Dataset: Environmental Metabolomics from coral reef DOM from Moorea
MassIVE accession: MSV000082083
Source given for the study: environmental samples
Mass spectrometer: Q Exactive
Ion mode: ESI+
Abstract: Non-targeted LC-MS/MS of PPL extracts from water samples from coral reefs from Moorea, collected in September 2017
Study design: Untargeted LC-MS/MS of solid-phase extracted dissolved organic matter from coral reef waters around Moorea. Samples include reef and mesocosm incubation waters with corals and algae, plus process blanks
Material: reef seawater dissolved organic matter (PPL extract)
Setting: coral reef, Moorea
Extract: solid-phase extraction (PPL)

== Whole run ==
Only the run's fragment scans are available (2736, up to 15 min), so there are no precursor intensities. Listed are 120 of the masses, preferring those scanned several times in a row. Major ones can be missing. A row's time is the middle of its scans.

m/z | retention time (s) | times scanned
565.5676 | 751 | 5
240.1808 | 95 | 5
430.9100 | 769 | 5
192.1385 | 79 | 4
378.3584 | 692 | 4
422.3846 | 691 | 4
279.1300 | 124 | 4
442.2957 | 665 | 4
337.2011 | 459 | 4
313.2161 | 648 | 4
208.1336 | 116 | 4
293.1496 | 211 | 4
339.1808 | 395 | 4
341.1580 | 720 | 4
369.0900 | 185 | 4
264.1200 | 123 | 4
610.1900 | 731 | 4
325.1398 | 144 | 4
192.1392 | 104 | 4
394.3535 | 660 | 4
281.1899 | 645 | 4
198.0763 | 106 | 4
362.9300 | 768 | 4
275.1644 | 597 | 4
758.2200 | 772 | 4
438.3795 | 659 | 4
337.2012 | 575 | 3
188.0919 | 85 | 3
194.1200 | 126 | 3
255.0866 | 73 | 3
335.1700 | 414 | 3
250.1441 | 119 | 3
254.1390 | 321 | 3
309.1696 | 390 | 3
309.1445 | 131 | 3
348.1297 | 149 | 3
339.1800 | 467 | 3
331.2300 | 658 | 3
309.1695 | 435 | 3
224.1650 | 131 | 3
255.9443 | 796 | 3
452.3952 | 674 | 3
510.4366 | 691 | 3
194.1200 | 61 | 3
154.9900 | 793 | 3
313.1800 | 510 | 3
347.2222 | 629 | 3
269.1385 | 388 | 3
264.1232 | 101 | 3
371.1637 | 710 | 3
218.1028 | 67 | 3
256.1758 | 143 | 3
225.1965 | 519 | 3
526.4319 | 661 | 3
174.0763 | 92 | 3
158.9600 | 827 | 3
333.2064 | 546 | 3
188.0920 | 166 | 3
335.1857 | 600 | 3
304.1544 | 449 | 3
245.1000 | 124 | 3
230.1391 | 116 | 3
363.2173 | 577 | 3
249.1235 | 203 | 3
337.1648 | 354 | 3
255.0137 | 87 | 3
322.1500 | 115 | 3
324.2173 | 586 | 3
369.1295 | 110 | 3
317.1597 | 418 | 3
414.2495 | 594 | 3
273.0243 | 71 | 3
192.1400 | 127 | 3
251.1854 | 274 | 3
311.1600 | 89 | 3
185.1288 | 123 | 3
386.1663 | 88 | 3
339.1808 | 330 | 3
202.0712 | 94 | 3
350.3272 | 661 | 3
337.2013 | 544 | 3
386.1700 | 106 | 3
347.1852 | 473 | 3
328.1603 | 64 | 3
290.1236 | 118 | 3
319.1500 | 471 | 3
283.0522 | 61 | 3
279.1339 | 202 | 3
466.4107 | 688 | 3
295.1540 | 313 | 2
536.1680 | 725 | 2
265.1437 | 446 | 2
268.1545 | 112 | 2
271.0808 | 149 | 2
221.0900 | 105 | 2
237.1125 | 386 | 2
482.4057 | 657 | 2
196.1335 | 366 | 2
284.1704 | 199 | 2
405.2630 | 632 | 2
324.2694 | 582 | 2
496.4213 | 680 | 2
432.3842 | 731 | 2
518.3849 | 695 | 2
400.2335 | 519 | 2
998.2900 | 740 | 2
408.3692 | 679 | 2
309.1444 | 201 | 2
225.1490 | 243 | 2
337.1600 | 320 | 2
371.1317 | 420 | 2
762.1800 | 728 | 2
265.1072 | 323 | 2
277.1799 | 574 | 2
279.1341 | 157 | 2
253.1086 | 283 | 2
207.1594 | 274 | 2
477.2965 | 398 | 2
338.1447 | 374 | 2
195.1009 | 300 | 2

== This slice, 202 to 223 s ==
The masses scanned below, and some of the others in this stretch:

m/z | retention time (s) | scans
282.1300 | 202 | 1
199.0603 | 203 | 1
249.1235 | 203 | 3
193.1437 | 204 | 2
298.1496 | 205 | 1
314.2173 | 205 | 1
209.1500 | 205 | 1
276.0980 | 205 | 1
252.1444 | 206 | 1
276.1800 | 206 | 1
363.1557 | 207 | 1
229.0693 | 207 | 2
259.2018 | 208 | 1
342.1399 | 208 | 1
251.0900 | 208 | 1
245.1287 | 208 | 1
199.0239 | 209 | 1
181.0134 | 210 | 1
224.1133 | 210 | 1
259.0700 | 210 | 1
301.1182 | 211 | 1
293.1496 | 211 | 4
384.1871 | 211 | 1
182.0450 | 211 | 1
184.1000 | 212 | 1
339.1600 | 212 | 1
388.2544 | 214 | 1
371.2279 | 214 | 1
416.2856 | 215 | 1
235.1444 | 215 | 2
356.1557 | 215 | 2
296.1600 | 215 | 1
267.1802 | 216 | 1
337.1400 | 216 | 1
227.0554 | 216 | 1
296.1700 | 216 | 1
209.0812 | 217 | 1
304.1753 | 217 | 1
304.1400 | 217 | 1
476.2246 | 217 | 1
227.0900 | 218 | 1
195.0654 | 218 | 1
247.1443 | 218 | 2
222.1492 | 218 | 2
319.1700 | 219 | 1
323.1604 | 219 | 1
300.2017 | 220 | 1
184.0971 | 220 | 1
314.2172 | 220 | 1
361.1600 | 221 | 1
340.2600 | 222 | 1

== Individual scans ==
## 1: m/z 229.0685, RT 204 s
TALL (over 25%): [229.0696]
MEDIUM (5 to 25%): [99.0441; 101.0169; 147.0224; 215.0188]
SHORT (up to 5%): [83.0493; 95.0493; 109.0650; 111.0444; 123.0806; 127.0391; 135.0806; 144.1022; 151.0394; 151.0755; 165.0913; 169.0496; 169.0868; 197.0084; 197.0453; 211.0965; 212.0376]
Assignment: Best ion formula, uncertain: C8H14NaO6+. This scan alone may not settle the call.

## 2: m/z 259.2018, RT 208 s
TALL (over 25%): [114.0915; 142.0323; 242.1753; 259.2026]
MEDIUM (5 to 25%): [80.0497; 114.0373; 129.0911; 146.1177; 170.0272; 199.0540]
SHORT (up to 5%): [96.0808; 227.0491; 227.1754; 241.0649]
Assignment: C13H27N2O3+; most likely C13H26N2O3 as [M+H]+. No structure assigned. Some main peaks are unassigned, so the spectrum may be mixed.

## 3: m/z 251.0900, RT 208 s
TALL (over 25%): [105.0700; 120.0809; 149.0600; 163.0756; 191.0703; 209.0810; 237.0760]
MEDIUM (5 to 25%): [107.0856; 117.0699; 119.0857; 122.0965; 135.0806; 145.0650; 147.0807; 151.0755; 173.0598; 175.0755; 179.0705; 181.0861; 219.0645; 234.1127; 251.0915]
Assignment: Neutral losses: CH4O to 219.0645. Low-mass fragments fit 135.0806 C9H11O+, 120.0809 C8H10N+, 117.0699 C9H9+, 107.0856 C8H11+, 105.0700 C8H9+. Commonly read as 120.0809 (phenylalanine immonium), though other structures fit.

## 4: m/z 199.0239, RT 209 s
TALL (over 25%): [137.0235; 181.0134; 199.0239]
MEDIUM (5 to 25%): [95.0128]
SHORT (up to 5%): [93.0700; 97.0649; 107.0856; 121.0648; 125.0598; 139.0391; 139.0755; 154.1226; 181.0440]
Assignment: Fragment formulas: 181.0134 C8H5O5+, 137.0235 C7H5O3+, 95.0128 C5H3O2+. C8H7O6+; most likely C8H6O6 as [M+H]+. No structure assigned. (p = 0.86)

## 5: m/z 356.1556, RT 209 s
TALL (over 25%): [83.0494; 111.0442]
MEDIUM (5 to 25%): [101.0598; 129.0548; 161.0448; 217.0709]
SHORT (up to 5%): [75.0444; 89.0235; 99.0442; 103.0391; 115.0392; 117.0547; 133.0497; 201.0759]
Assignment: Fragment formulas: 111.0442 C6H7O2+, 83.0494 C5H7O+. C13H26NO10+; most likely C13H22O10 as [M+NH4]+. No structure assigned. (p = 0.88)

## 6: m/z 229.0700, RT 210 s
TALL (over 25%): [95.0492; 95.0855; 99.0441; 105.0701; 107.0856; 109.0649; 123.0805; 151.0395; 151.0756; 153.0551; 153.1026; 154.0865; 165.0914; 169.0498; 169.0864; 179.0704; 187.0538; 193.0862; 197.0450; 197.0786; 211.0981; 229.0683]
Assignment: Neutral losses: C2H4O2 to 169.0498. Low-mass fragments fit 169.0864 C9H13O3+, 169.0498 C8H9O4+, 151.0756 C9H11O2+, 123.0805 C8H11O+, 95.0492 C6H7O+.

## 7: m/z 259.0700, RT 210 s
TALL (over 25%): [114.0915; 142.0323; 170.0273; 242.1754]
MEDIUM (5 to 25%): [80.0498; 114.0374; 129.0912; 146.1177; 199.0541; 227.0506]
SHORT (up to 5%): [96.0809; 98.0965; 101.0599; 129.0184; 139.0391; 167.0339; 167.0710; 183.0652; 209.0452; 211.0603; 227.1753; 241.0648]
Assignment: Low-mass fragments fit 80.0498 C5H6N+.

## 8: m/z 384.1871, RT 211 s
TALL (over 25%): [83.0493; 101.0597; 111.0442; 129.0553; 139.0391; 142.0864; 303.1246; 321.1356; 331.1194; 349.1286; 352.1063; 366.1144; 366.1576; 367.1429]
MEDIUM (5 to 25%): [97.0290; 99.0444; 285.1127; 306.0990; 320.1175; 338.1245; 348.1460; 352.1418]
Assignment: Low-mass fragments fit 142.0864 C7H12NO2+, 139.0391 C7H7O3+, 111.0442 C6H7O2+, 101.0597 C5H9O2+, 83.0493 C5H7O+.

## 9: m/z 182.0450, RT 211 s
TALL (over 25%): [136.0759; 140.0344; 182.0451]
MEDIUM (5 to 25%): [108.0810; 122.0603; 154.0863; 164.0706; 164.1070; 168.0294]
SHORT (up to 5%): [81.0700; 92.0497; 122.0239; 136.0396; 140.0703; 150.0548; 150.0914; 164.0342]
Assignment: Tentatively COC(=O)c1cccc(C(=O)O)n1 (C8H7NO4, [M+H]+). (p = 0.70). Likely class: Pyridines and derivatives.
Chance of each structure for C8H7NO4 [M+H]+: 70% COC(=O)c1cccc(C(=O)O)n1 | 30% something else

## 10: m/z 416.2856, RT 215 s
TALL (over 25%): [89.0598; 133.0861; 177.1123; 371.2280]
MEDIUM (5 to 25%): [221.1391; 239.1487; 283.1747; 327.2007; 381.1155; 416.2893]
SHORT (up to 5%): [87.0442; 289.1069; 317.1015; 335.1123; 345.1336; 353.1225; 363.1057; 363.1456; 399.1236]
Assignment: C18H42NO9+; most likely C18H38O9 as [M+NH4]+. No structure assigned. (p = 0.96) Likely class: Organooxygen compounds.

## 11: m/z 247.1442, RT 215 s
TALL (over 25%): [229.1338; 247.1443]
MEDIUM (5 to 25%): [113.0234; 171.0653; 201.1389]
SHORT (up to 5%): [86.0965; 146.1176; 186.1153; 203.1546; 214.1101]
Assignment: Assigned ions: 229.1338 C14H17N2O+, 201.1389 C13H17N2+. Ion formula C14H19N2O2+; adduct and structure open. (p = 1.00)

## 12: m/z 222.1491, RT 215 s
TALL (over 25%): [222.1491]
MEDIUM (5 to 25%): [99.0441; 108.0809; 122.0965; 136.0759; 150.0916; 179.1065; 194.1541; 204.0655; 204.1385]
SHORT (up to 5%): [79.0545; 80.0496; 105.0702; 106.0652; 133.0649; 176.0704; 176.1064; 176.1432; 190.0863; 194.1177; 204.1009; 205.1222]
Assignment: Ion formula C13H20NO2+; adduct and structure open. (p = 1.00)

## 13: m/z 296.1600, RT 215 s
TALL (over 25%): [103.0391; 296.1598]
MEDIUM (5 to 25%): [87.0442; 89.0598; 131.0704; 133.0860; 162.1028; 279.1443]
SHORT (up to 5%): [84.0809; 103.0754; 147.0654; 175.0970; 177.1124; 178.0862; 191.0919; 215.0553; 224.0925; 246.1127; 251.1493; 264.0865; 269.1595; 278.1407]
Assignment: Low-mass fragments fit 162.1028 C9H12N3+, 131.0704 C6H11O3+, 103.0391 C4H7O3+, 89.0598 C4H9O2+, 87.0442 C4H7O2+. Commonly read as 89.0598 (polyethylene glycol unit), though other structures fit.

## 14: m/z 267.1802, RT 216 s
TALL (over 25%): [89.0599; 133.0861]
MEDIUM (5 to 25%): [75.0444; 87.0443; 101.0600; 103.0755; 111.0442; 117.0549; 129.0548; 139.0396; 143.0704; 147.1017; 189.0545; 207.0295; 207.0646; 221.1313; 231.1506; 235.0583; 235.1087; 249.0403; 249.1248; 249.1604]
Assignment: Peaks explained: 147.1017 C7H15O3+, 133.0861 C6H13O3+, 103.0755 C5H11O2+, 89.0599 C4H9O2+. C12H27O6+; most likely C12H26O6 as [M+H]+. No structure assigned. (p = 0.96) Likely class: Organooxygen compounds.

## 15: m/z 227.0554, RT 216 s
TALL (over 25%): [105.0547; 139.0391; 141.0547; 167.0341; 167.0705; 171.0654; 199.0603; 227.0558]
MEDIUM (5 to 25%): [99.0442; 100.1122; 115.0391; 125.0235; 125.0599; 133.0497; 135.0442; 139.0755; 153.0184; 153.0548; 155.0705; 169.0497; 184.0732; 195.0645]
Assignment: Ion formula C10H11O6+; adduct and structure open. (p = 0.99)

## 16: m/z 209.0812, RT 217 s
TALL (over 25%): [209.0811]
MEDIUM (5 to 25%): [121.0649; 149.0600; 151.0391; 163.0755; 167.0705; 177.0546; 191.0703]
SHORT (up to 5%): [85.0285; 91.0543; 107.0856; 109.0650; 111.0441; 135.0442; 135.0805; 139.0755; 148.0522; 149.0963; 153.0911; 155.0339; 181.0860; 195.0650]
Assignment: Fragment formulas: 191.0703 C11H11O3+, 177.0546 C10H9O3+, 167.0705 C9H11O3+, 163.0755 C10H11O2+, 151.0391 C8H7O3+, 149.0600 C9H9O2+. Ion formula C11H13O4+; adduct and structure open. (p = 1.00)

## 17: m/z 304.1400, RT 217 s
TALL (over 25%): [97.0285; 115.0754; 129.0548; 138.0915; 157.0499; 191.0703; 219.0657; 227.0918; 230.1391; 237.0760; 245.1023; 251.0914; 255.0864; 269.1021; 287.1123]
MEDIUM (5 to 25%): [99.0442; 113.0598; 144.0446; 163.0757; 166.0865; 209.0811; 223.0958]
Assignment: Ion formula C13H22NO7+; adduct and structure open. (p = 0.98)

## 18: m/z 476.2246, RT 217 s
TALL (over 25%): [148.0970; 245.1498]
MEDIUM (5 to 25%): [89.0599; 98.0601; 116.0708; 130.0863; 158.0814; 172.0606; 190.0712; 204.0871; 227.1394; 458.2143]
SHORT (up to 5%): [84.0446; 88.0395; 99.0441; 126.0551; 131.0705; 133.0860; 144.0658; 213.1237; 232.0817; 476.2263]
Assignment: Tentative formulas, best first: C20H34N3O10+, score 0.45. Low-mass fragments fit 172.0606 C7H10NO4+, 158.0814 C7H12NO3+, 148.0970 C6H14NO3+, 130.0863 C6H12NO2+, 116.0708 C5H10NO2+.

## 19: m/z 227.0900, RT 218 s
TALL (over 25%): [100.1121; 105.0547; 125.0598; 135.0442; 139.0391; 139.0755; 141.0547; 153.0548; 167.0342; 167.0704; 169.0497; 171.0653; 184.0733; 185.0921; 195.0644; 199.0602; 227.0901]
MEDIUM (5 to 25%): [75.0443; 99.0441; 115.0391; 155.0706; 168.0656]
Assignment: Neutral losses: CH4O to 195.0644. Low-mass fragments fit 171.0653 C8H11O4+, 169.0497 C8H9O4+, 141.0547 C7H9O3+, 139.0391 C7H7O3+, 105.0547 C4H9O3+.

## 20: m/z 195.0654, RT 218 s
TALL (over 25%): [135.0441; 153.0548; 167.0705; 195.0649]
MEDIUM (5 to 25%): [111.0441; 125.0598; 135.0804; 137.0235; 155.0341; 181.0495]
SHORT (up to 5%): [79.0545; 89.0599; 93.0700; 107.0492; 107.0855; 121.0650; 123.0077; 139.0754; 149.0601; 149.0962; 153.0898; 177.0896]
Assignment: Ion formula C10H11O4+; adduct and structure open. (p = 1.00)

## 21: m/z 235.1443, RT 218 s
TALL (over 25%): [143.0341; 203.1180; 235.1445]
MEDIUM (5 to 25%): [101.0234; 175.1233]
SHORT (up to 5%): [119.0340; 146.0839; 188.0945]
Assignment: Best ion formula, uncertain: C13H19N2O2+. (p = 0.55)

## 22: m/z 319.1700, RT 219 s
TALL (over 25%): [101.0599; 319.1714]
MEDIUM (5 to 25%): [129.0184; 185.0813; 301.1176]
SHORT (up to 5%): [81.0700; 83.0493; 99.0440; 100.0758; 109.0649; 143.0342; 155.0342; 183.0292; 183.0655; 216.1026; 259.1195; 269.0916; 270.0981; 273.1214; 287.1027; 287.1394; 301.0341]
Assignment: Low-mass fragments fit 143.0342 C6H7O4+, 129.0184 C5H5O4+, 101.0599 C5H9O2+, 100.0758 C5H10NO+, 99.0440 C5H7O2+.

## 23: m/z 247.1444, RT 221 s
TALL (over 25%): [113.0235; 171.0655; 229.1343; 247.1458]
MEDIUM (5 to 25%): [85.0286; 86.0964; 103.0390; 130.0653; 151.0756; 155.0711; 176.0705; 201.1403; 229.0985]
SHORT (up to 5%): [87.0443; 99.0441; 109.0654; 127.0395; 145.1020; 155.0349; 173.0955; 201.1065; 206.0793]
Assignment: Ion formula C14H19N2O2+; adduct and structure open. This scan alone may not settle the call.

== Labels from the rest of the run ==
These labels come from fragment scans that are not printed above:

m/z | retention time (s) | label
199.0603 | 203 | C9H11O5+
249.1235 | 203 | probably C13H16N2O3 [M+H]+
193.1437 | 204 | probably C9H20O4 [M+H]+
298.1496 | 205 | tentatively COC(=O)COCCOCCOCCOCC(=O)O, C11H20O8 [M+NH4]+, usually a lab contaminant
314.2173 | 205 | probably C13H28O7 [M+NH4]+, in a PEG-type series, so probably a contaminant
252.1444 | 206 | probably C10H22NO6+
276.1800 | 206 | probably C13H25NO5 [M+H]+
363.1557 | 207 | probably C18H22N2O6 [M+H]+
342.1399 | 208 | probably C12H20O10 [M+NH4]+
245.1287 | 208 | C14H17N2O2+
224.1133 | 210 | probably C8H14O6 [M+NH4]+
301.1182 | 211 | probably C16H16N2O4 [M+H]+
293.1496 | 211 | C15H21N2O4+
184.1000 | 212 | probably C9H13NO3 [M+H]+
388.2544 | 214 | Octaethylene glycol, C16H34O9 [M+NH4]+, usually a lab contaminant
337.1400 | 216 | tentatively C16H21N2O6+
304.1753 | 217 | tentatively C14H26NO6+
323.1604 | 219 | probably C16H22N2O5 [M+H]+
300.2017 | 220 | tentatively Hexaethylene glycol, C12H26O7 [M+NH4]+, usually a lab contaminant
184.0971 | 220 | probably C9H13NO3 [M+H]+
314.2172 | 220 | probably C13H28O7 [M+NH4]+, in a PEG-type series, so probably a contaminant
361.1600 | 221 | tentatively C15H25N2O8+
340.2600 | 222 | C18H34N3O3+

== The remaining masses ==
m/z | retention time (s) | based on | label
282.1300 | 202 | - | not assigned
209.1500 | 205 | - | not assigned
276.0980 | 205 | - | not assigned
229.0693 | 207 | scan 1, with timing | probably [M+Na]+ of the molecule that gives 224.1133 (C8H14O6)
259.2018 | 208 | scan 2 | probably C13H26N2O3 [M+H]+ (the spectrum may be mixed)
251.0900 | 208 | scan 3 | not assigned
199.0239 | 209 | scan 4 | probably C8H6O6 [M+H]+
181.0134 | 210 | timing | probably [M+H-H2O]+ of the molecule that gives 199.0239 (C8H6O6)
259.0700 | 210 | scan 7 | not assigned
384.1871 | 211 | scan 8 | not assigned
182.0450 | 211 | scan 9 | tentatively COC(=O)c1cccc(C(=O)O)n1, C8H7NO4 [M+H]+
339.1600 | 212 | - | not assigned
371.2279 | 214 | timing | probably [M+H]+ of the molecule that gives 388.2544 (Octaethylene glycol), usually a lab contaminant
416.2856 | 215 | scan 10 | probably C18H38O9 [M+NH4]+, in a PEG-type series, so probably a contaminant
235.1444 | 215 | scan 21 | tentatively C13H19N2O2+
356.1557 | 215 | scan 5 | probably C13H22O10 [M+NH4]+
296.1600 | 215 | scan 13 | not assigned
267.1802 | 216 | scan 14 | probably C12H26O6 [M+H]+
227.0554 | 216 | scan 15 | C10H11O6+
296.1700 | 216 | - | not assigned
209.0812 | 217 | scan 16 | C11H13O4+
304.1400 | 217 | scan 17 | C13H22NO7+
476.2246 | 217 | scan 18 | not assigned
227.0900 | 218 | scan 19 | not assigned
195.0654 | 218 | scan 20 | C10H11O4+
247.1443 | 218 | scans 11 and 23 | C14H19N2O2+
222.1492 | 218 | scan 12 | C13H20NO2+
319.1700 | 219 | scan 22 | not assigned

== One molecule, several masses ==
- At 209 s, 2 masses probably come from one molecule, C8H6O6: 199.0239 [M+H]+ and 181.0134 [M+H-H2O]+.
- At 210 s, 2 masses probably come from one molecule, C8H14O6: 224.1133 [M+NH4]+ and 229.0693 [M+Na]+.
- At 214 s, 2 masses probably come from one molecule, Octaethylene glycol (C16H34O9), usually a lab contaminant: 388.2544 [M+NH4]+ and 371.2279 [M+H]+.